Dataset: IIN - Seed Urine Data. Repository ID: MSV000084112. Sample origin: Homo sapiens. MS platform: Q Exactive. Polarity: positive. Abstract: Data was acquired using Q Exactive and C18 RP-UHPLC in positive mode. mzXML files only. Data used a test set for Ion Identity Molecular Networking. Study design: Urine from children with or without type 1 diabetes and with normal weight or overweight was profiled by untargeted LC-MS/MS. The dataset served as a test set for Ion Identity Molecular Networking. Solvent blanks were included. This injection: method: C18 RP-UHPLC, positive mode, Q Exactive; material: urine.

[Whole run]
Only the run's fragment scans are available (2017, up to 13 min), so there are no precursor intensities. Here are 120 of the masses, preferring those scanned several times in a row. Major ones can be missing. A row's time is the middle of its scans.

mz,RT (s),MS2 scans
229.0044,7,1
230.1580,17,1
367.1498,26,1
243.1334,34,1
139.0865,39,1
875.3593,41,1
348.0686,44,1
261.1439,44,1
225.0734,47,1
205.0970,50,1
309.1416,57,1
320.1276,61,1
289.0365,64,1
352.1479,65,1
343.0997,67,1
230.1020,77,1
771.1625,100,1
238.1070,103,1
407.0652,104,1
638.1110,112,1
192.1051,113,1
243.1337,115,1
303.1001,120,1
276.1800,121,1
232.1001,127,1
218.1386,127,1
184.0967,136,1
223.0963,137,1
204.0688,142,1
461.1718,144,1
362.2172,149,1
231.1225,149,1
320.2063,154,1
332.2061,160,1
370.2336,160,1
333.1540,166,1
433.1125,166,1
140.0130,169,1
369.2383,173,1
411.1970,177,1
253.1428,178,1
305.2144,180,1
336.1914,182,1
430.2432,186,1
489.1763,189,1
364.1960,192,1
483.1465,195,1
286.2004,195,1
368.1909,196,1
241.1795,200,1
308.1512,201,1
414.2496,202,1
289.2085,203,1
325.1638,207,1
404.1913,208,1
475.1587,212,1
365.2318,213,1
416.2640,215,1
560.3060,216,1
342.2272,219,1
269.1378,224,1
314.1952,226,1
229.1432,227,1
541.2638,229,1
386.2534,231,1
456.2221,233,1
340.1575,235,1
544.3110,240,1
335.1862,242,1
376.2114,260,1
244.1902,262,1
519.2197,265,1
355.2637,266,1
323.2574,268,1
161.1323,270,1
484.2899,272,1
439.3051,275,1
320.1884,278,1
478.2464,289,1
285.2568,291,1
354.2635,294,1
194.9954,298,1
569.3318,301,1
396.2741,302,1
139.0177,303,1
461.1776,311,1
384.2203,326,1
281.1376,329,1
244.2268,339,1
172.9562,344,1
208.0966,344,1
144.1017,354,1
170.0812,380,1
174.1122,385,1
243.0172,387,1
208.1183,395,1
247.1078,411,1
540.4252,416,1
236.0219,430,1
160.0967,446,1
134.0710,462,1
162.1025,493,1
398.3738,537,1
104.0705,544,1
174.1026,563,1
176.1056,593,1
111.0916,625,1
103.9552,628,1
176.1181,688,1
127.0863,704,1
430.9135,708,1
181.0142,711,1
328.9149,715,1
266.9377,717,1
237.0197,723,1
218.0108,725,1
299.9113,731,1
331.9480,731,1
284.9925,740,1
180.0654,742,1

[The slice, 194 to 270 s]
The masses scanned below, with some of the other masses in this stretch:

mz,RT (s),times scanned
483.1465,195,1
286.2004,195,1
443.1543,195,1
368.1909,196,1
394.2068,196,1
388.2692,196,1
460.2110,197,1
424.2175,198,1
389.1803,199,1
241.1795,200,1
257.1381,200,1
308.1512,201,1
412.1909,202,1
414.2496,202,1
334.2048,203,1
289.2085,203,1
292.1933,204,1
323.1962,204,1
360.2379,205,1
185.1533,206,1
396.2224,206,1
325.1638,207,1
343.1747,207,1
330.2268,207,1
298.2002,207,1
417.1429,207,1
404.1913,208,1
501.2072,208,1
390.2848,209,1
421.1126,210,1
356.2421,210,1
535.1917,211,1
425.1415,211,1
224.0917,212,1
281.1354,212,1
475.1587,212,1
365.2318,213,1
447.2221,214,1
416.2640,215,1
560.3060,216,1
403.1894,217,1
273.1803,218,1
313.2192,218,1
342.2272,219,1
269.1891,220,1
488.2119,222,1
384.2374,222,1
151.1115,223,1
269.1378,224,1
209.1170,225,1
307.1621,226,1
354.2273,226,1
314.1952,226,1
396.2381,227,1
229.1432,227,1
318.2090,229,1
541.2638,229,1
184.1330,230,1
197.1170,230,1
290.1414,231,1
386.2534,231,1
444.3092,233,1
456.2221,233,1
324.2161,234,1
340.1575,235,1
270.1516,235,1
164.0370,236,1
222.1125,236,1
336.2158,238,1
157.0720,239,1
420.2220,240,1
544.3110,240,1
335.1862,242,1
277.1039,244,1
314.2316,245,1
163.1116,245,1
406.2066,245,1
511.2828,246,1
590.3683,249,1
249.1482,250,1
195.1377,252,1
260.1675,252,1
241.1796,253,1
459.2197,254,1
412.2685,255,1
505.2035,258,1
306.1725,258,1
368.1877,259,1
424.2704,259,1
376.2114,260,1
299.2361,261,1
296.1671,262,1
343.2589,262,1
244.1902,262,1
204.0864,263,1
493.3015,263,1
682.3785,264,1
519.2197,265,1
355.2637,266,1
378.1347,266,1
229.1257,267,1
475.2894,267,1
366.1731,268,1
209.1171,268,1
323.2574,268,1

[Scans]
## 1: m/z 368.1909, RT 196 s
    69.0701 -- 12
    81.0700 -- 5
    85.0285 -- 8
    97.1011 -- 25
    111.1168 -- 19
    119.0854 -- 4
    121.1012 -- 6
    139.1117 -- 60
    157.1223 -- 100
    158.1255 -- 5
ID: C15H30NO9+; most likely C15H26O9 as [M+NH4]+. No structure assigned. (p = 0.95).
Peak formulas, by exact mass: 69.0701: C5H9+; 81.0700: C6H9+; 85.0285: C4H5O2+; 97.1011: C7H13+; 111.1168: C8H15+; 119.0854: C9H11+; 121.1012: C9H13+; 139.1117: C9H15O+; 157.1223: C9H17O2+

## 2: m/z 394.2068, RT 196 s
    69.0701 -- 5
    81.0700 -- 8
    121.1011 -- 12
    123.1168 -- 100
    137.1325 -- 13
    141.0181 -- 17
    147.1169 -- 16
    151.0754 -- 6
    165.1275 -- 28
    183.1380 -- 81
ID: C17H32NO9+; most likely C17H28O9 as [M+NH4]+. No structure assigned. (p = 0.94).
Peak formulas, by exact mass: 69.0701: C5H9+; 81.0700: C6H9+; 121.1011: C9H13+; 123.1168: C9H15+; 137.1325: C10H17+; 141.0181: C6H5O4+; 147.1169: C11H15+; 151.0754: C9H11O2+; 165.1275: C11H17O+; 183.1380: C11H19O2+

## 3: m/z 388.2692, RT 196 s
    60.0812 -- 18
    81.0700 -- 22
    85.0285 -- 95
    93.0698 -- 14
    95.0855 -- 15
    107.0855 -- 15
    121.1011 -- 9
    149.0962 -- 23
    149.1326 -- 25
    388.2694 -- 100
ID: acylcarnitine; CAR 13:1;O2; C20H37NO6; [M+H]+.
Peak formulas, by exact mass: 60.0812: C3H10N+; 81.0700: C6H9+; 85.0285: C4H5O2+; 93.0698: C7H9+; 95.0855: C7H11+; 107.0855: C8H11+; 121.1011: C9H13+; 149.0962: C10H13O+; 149.1326: C11H17+; 388.2694: precursor

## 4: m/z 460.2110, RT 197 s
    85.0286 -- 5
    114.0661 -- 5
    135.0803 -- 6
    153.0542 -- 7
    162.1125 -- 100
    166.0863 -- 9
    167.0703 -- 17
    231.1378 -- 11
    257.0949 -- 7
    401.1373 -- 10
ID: Ranked ion formulas (unconfirmed): C28H30NO5+, score 0.69; C20H34N3O7S+, score 0.30. Top candidate: [M+H]+ of C28H29NO5. If C28H30NO5+: assigned product ions: 401.1373 C25H21O5+, 257.0949 C19H13O+, 231.1378 C15H19O2+, 167.0703 C9H11O3+, 166.0863 C9H12NO2+, 162.1125 C7H16NO3+, 153.0542 C8H9O3+, 135.0803 C9H11O+, 85.0286 C4H5O2+. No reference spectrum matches.

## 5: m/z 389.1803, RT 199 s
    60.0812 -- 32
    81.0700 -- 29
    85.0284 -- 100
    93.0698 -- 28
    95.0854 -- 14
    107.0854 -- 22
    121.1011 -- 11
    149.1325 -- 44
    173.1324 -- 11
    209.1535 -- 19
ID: Tentative composition C18H29O9+. (p = 0.63).
Peak formulas, by exact mass: 81.0700: C6H9+; 85.0284: C4H5O2+; 93.0698: C7H9+; 95.0854: C7H11+; 107.0854: C8H11+; 121.1011: C9H13+; 149.1325: C11H17+; 173.1324: C13H17+; 209.1535: C13H21O2+

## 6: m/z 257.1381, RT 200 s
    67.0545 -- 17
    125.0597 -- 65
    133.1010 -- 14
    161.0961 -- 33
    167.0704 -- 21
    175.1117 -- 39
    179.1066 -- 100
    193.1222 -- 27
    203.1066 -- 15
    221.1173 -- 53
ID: Composition C13H21O5+; not identified further. (p = 0.99).
Peak formulas, by exact mass: 67.0545: C5H7+; 125.0597: C7H9O2+; 133.1010: C10H13+; 161.0961: C11H13O+; 167.0704: C9H11O3+; 175.1117: C12H15O+; 179.1066: C11H15O2+; 193.1222: C12H17O2+; 203.1066: C13H15O2+; 221.1173: C13H17O3+

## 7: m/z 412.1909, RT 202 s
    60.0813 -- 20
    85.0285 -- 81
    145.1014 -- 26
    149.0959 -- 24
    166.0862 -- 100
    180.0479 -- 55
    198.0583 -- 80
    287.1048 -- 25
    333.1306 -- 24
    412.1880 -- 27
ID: Composition C19H30N3O5S+; not identified further. (p = 0.93).
Peak formulas, by exact mass: 60.0813: C3H10N+; 85.0285: C4H5O2+; 145.1014: C11H13+; 149.0959: C10H13O+; 166.0862: C9H12NO2+; 180.0479: C9H10NOS+; 198.0583: C9H12NO2S+; 287.1048: C12H19N2O4S+; 412.1880: precursor

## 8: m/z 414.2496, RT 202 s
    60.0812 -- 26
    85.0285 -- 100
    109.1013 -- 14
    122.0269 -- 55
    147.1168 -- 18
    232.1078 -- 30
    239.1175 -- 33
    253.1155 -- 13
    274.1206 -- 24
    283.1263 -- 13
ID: By mass alone: 147.1168 C11H15+, 109.1013 C8H13+, 85.0285 C4H5O2+, 60.0812 C3H10N+. Possible markers: 85.0285 (the acylcarnitine marker). Formula: undetermined. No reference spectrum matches.

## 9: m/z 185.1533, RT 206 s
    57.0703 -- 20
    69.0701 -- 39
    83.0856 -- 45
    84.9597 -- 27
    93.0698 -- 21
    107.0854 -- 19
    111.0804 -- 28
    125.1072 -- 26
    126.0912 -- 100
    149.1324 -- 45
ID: Composition C11H21O2+; not identified further. (p = 1.00).
Peak formulas, by exact mass: 57.0703: C4H9+; 69.0701: C5H9+; 83.0856: C6H11+; 93.0698: C7H9+; 107.0854: C8H11+; 111.0804: C7H11O+; 149.1324: C11H17+

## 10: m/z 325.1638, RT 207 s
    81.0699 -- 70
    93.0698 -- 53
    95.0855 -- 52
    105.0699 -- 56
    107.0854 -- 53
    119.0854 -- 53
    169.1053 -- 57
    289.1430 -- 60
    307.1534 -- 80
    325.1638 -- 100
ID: Tentative composition C17H25O6+. (p = 0.83).
Peak formulas, by exact mass: 81.0699: C6H9+; 93.0698: C7H9+; 95.0855: C7H11+; 105.0699: C8H9+; 107.0854: C8H11+; 119.0854: C9H11+; 289.1430: C17H21O4+; 307.1534: C17H23O5+; 325.1638: precursor

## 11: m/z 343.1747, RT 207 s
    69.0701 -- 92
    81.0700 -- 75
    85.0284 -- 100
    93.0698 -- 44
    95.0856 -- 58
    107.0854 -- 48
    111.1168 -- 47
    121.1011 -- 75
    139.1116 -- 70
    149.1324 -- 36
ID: C17H27O7+; most likely C17H26O7 as [M+H]+. No structure assigned. (p = 0.84).
Peak formulas, by exact mass: 69.0701: C5H9+; 81.0700: C6H9+; 85.0284: C4H5O2+; 93.0698: C7H9+; 95.0856: C7H11+; 107.0854: C8H11+; 111.1168: C8H15+; 121.1011: C9H13+; 139.1116: C9H15O+; 149.1324: C11H17+

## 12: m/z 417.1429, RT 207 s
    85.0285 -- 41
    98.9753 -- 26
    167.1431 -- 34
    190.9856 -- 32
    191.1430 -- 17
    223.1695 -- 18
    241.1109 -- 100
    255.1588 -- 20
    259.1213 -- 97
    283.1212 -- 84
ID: Neutral losses: C6H8O6 to 241.1109. By mass alone: 167.1431 C11H19O+, 85.0285 C4H5O2+. Ranked ion formulas (unconfirmed): C16H25N4O7S+, score 0.21. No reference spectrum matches.

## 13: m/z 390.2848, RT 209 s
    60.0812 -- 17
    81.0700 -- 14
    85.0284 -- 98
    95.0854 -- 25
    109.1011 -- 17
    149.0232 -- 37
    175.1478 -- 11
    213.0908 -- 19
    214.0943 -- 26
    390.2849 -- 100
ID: [M+H]+ of CAR 13:0;O2, C20H39NO6 (rule-based lipid annotation). Only the carbons, unsaturation and extra oxygens of the chain are known.
Peak formulas, by exact mass: 60.0812: C3H10N+; 81.0700: C6H9+; 85.0284: C4H5O2+; 95.0854: C7H11+; 109.1011: C8H13+; 149.0232: C8H5O3+; 175.1478: C13H19+; 390.2849: precursor

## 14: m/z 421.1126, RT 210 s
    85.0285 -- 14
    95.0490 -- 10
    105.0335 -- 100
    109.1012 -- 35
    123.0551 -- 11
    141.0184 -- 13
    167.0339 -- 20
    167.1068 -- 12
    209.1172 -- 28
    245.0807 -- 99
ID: C20H21O10+; most likely C20H20O10 as [M+H]+. No structure assigned. (p = 0.98). Likely class: Organooxygen compounds.
Peak formulas, by exact mass: 85.0285: C4H5O2+; 95.0490: C6H7O+; 105.0335: C7H5O+; 109.1012: C8H13+; 141.0184: C6H5O4+; 167.0339: C8H7O4+; 167.1068: C10H15O2+; 209.1172: C12H17O3+; 245.0807: C14H13O4+

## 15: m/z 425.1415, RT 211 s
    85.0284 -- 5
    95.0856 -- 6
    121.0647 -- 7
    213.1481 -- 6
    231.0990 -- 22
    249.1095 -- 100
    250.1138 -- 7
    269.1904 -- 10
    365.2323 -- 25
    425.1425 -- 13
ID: C18H26NaO10+; most likely C18H26O10 as [M+Na]+. No structure assigned. (p = 0.97).
Peak formulas, by exact mass: 85.0284: C4H5O2+; 95.0856: C7H11+; 121.0647: C8H9O+; 213.1481: C12H21O3+; 231.0990: C12H16NaO3+; 249.1095: C12H18NaO4+; 425.1425: precursor

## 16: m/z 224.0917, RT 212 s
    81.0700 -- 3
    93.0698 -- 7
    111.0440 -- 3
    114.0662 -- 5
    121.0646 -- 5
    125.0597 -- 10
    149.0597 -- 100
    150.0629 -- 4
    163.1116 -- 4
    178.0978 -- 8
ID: Composition C11H14NO4+; not identified further. (p = 0.93).
Peak formulas, by exact mass: 93.0698: C7H9+; 121.0646: C8H9O+; 125.0597: C7H9O2+; 149.0597: C9H9O2+

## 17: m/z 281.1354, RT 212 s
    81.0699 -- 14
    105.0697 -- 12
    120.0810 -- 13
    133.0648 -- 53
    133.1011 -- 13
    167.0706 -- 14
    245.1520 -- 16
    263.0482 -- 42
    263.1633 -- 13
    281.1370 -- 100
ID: By mass alone: 105.0697 C8H9+, 81.0699 C6H9+. Formula: undetermined. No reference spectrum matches.

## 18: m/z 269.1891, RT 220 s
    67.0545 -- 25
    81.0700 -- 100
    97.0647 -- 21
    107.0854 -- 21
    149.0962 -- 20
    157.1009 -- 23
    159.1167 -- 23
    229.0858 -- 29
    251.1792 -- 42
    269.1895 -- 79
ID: Composition C19H25O+; not identified further. May be an in-source fragment. (p = 0.93).
Peak formulas, by exact mass: 67.0545: C5H7+; 81.0700: C6H9+; 97.0647: C6H9O+; 107.0854: C8H11+; 149.0962: C10H13O+; 157.1009: C12H13+; 159.1167: C12H15+; 251.1792: C19H23+; 269.1895: precursor

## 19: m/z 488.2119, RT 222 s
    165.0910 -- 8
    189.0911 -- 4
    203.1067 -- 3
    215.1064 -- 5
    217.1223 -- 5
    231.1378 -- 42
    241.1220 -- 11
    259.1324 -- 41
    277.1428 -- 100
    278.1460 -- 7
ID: C22H34NO11+; most likely C22H30O11 as [M+NH4]+. No structure assigned. (p = 0.99).
Peak formulas, by exact mass: 165.0910: C10H13O2+; 189.0911: C12H13O2+; 215.1064: C14H15O2+; 217.1223: C14H17O2+; 231.1378: C15H19O2+; 241.1220: C16H17O2+; 259.1324: C16H19O3+; 277.1428: C16H21O4+

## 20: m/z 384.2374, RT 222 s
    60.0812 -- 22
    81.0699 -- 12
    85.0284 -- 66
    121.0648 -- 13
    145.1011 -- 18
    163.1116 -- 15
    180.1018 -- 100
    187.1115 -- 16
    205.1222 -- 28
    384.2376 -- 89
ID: Level 3: CAR 13:3;O2 | C20H33NO6 | [M+H]+.
Peak formulas, by exact mass: 60.0812: C3H10N+; 81.0699: C6H9+; 85.0284: C4H5O2+; 121.0648: C8H9O+; 145.1011: C11H13+; 163.1116: C11H15O+; 180.1018: C10H14NO2+; 187.1115: C13H15O+; 205.1222: C13H17O2+; 384.2376: precursor

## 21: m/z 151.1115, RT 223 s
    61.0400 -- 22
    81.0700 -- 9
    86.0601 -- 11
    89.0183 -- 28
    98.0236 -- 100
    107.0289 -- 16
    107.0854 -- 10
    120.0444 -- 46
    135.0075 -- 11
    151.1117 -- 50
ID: Composition C10H15O+; not identified further. This ion alone may not settle the call. Much of the strong signal is not assigned to this ion.

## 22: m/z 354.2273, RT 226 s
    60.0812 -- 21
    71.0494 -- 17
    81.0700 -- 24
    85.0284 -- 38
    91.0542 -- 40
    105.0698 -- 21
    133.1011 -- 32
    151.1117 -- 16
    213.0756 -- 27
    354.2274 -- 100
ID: CAR 12:3;O, C19H31NO5, [M+H]+; acylcarnitine by its class-specific fragments.
Peak formulas, by exact mass: 60.0812: C3H10N+; 71.0494: C4H7O+; 81.0700: C6H9+; 85.0284: C4H5O2+; 91.0542: C7H7+; 105.0698: C8H9+; 133.1011: C10H13+; 151.1117: C10H15O+; 213.0756: C10H13O5+; 354.2274: precursor

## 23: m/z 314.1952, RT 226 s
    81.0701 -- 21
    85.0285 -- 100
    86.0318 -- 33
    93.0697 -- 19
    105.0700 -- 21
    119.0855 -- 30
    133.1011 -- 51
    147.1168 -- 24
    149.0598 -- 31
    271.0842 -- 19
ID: Lipid: CAR 9:2;O (C16H27NO5, [M+H]+).
Peak formulas, by exact mass: 81.0701: C6H9+; 85.0285: C4H5O2+; 93.0697: C7H9+; 105.0700: C8H9+; 119.0855: C9H11+; 133.1011: C10H13+; 147.1168: C11H15+; 149.0598: C9H9O2+

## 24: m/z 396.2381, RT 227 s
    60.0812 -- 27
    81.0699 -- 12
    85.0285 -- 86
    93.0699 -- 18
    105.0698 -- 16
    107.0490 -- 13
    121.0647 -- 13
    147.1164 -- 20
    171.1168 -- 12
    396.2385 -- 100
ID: Level 3: CAR 14:4;O2 | C21H33NO6 | [M+H]+. Only the carbons, unsaturation and extra oxygens of the chain are known.
Peak formulas, by exact mass: 60.0812: C3H10N+; 81.0699: C6H9+; 85.0285: C4H5O2+; 93.0699: C7H9+; 105.0698: C8H9+; 107.0490: C7H7O+; 121.0647: C8H9O+; 147.1164: C11H15+; 171.1168: C13H15+; 396.2385: precursor

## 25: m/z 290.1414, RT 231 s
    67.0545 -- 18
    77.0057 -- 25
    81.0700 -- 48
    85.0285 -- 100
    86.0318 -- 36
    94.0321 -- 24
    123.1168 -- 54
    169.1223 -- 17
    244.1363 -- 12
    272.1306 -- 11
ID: Tentative composition C13H24NO4S+. (p = 0.59).
Peak formulas, by exact mass: 67.0545: C5H7+; 77.0057: C2H5OS+; 81.0700: C6H9+; 85.0285: C4H5O2+; 94.0321: C2H8NOS+; 123.1168: C9H15+; 169.1223: C10H17O2+; 244.1363: C12H22NO2S+; 272.1306: C13H22NO3S+

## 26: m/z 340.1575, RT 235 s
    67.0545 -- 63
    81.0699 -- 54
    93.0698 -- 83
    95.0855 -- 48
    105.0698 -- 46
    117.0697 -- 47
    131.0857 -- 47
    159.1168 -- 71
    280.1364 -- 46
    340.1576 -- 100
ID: Tentative composition C17H26NO4S+. (p = 0.81).
Peak formulas, by exact mass: 67.0545: C5H7+; 81.0699: C6H9+; 93.0698: C7H9+; 95.0855: C7H11+; 105.0698: C8H9+; 117.0697: C9H9+; 131.0857: C10H11+; 159.1168: C12H15+; 280.1364: C15H22NO2S+; 340.1576: precursor

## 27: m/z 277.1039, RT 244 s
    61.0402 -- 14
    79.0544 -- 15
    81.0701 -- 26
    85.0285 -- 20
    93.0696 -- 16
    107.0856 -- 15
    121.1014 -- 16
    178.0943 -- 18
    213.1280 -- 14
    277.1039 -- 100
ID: By mass alone: 121.1014 C9H13+, 107.0856 C8H11+, 93.0696 C7H9+, 85.0285 C4H5O2+, 81.0701 C6H9+, 79.0544 C6H7+. Formula: undetermined. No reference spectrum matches.

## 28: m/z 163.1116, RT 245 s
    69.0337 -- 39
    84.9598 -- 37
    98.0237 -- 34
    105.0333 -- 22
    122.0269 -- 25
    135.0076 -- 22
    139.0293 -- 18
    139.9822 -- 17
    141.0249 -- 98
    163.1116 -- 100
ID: Tentative composition C11H15O+. Much of the strong signal is not assigned to this ion.

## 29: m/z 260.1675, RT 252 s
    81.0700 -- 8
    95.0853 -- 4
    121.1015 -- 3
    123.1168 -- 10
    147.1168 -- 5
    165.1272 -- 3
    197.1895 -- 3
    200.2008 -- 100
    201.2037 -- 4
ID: Ranked ion formulas (unconfirmed): C13H26NO2S+, score 0.89. Top candidate: [M+H]+ of C13H25NO2S. If C13H26NO2S+: fragment formulas: 200.2008 C12H26NO+, 147.1168 C11H15+, 123.1168 C9H15+, 95.0853 C7H11+, 81.0700 C6H9+. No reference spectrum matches.

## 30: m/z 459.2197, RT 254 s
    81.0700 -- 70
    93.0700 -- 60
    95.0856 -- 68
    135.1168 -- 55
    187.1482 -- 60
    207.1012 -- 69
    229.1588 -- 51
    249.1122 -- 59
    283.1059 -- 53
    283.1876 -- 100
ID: C20H36NaO10+; most likely C20H36O10 as [M+Na]+. No structure assigned. This scan alone may not settle the call. (p = 0.76).
Peak formulas, by exact mass: 81.0700: C6H9+; 93.0700: C7H9+; 95.0856: C7H11+; 135.1168: C10H15+; 187.1482: C14H19+; 207.1012: C12H15O3+; 229.1588: C16H21O+; 249.1122: C14H17O4+; 283.1876: C14H28NaO4+

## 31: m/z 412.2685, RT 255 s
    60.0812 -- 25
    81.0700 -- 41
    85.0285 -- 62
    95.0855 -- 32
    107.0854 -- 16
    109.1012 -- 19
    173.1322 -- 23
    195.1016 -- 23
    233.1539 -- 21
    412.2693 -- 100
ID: Fragments are those of a acylcarnitine. Mass fits CAR 15:3;O2, C22H37NO6, as [M+H]+.
Peak formulas, by exact mass: 60.0812: C3H10N+; 81.0700: C6H9+; 85.0285: C4H5O2+; 95.0855: C7H11+; 107.0854: C8H11+; 109.1012: C8H13+; 173.1322: C13H17+; 195.1016: C11H15O3+; 233.1539: C15H21O2+; 412.2693: precursor

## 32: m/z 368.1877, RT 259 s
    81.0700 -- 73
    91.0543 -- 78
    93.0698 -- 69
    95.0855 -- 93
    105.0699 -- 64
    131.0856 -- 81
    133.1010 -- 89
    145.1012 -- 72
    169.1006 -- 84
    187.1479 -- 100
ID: Tentative composition C19H30NO4S+. (p = 0.57).
Peak formulas, by exact mass: 81.0700: C6H9+; 91.0543: C7H7+; 93.0698: C7H9+; 95.0855: C7H11+; 105.0699: C8H9+; 131.0856: C10H11+; 133.1010: C10H13+; 145.1012: C11H13+; 169.1006: C13H13+; 187.1479: C14H19+

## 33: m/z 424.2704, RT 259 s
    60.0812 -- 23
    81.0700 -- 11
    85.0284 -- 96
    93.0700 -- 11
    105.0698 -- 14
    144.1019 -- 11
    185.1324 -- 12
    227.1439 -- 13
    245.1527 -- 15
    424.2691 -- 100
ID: acylcarnitine; CAR 16:4;O2; C23H37NO6; [M+H]+.
Peak formulas, by exact mass: 60.0812: C3H10N+; 81.0700: C6H9+; 85.0284: C4H5O2+; 93.0700: C7H9+; 105.0698: C8H9+; 144.1019: C7H14NO2+; 185.1324: C14H17+; 227.1439: C16H19O+; 245.1527: C16H21O2+; 424.2691: precursor

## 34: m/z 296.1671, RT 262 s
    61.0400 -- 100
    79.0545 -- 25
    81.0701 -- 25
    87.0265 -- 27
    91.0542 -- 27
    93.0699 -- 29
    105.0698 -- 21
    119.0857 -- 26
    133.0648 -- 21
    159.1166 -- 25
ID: Tentative composition C16H26NO2S+. (p = 0.57).
Peak formulas, by exact mass: 79.0545: C6H7+; 81.0701: C6H9+; 87.0265: C4H7S+; 91.0542: C7H7+; 93.0699: C7H9+; 105.0698: C8H9+; 119.0857: C9H11+; 133.0648: C9H9O+; 159.1166: C12H15+

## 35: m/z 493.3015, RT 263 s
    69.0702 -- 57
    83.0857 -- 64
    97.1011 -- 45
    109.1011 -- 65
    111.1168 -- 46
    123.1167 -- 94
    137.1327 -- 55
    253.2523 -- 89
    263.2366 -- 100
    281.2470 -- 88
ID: By mass alone: 137.1327 C10H17+, 123.1167 C9H15+, 111.1168 C8H15+, 109.1011 C8H13+, 97.1011 C7H13+, 83.0857 C6H11+, 69.0702 C5H9+. Ranked ion formulas (unconfirmed): C24H45O10+, score 0.30. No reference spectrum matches.

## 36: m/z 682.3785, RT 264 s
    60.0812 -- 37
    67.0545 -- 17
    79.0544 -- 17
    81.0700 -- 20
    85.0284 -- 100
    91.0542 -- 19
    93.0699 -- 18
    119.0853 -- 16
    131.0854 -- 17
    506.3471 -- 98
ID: C35H56NO12+; most likely C35H55NO12 as [M+H]+. No structure assigned. (p = 0.71).
Peak formulas, by exact mass: 60.0812: C3H10N+; 67.0545: C5H7+; 79.0544: C6H7+; 81.0700: C6H9+; 85.0284: C4H5O2+; 91.0542: C7H7+; 93.0699: C7H9+; 119.0853: C9H11+; 131.0854: C10H11+; 506.3471: C29H48NO6+

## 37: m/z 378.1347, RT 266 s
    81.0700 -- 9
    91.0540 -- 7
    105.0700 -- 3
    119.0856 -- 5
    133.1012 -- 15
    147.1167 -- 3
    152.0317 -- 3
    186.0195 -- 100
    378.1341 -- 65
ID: By mass alone: 133.1012 C10H13+, 91.0540 C7H7+, 81.0700 C6H9+. Formula: undetermined. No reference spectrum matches.

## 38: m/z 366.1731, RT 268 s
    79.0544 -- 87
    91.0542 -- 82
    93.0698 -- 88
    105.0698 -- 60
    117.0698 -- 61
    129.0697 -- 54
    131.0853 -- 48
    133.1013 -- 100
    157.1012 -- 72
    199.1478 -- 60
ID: Tentative composition C19H28NO4S+. (p = 0.70).
Peak formulas, by exact mass: 79.0544: C6H7+; 91.0542: C7H7+; 93.0698: C7H9+; 105.0698: C8H9+; 117.0698: C9H9+; 129.0697: C10H9+; 131.0853: C10H11+; 133.1013: C10H13+; 157.1012: C12H13+; 199.1478: C15H19+

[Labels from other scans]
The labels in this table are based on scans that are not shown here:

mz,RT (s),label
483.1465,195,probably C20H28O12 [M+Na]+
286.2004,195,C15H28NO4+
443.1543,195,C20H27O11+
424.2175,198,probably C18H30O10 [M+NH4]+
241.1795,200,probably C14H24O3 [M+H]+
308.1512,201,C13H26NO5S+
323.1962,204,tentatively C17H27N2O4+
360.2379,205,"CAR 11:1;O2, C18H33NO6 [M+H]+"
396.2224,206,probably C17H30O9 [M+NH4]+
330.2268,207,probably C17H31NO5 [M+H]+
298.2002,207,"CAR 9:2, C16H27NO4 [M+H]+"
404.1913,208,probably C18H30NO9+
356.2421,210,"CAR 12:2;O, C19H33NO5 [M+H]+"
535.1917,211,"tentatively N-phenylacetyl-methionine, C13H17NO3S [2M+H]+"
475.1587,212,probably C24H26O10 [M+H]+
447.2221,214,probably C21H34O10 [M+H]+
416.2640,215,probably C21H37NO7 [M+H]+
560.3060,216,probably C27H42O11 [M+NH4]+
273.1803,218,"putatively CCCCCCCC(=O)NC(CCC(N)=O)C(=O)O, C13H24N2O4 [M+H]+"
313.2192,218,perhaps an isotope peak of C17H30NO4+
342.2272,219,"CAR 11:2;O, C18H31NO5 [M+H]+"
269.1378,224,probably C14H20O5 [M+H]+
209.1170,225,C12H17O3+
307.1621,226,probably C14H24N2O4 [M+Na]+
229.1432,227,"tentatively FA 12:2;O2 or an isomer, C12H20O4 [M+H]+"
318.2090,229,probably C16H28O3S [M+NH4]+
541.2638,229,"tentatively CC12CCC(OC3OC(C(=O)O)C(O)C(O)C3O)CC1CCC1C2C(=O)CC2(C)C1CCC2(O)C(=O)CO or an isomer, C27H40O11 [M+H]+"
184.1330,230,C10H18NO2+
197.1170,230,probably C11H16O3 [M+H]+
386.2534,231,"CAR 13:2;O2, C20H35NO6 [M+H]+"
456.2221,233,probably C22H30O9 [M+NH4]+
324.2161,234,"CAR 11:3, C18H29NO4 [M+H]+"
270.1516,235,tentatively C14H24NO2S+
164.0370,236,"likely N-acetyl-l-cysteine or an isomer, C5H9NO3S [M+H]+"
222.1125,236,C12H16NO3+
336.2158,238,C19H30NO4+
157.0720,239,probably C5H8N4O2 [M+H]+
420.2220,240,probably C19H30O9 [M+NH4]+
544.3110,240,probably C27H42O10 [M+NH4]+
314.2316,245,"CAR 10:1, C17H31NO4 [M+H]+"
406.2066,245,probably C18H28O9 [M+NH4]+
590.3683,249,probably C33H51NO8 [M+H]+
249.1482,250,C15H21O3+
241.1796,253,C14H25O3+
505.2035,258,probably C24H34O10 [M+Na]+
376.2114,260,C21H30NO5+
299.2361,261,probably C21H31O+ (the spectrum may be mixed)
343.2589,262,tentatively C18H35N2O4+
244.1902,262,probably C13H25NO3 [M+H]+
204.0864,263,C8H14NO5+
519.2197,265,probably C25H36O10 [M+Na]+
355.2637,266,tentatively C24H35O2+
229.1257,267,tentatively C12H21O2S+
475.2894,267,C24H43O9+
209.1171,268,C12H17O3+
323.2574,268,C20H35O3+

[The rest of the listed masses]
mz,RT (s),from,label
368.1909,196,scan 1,probably C15H26O9 [M+NH4]+
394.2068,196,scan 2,probably C17H28O9 [M+NH4]+
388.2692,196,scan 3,"CAR 13:1;O2, C20H37NO6 [M+H]+"
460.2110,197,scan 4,no label
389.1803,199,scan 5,tentatively C18H29O9+
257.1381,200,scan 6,C13H21O5+
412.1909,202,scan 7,C19H30N3O5S+
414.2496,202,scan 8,no label
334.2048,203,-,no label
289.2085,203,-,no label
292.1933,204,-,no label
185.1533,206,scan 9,C11H21O2+
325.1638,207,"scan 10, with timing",probably [M+H-H2O]+ of the molecule that gives 343.1747 (C17H26O7)
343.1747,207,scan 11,probably C17H26O7 [M+H]+
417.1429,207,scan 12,no label
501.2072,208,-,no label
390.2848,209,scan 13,"CAR 13:0;O2, C20H39NO6 [M+H]+"
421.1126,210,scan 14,probably C20H20O10 [M+H]+
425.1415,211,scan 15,probably C18H26O10 [M+Na]+
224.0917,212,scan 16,C11H14NO4+
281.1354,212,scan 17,no label
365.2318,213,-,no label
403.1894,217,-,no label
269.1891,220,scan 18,C19H25O+
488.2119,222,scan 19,probably C22H30O11 [M+NH4]+
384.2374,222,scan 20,"CAR 13:3;O2, C20H33NO6 [M+H]+"
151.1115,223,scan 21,probably C10H15O+ (the spectrum may be mixed)
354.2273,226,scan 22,"CAR 12:3;O, C19H31NO5 [M+H]+"
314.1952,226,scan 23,"CAR 9:2;O, C16H27NO5 [M+H]+"
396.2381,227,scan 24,"CAR 14:4;O2, C21H33NO6 [M+H]+"
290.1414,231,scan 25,tentatively C13H24NO4S+
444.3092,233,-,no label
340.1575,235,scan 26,tentatively C17H26NO4S+
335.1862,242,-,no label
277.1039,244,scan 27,no label
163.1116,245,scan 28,tentatively C11H15O+ (the spectrum may be mixed)
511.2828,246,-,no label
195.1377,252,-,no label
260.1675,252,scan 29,no label
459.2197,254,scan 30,probably C20H36O10 [M+Na]+
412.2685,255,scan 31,"CAR 15:3;O2, C22H37NO6 [M+H]+"
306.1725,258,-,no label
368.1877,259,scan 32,tentatively C19H30NO4S+
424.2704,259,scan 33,"CAR 16:4;O2, C23H37NO6 [M+H]+"
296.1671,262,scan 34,tentatively C16H26NO2S+
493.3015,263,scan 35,no label
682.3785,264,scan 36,probably C35H55NO12 [M+H]+
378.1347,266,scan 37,no label
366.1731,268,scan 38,tentatively C19H28NO4S+

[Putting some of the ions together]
- At 207 s, 2 masses probably come from one molecule, C17H26O7: 343.1747 [M+H]+ and 325.1638 [M+H-H2O]+.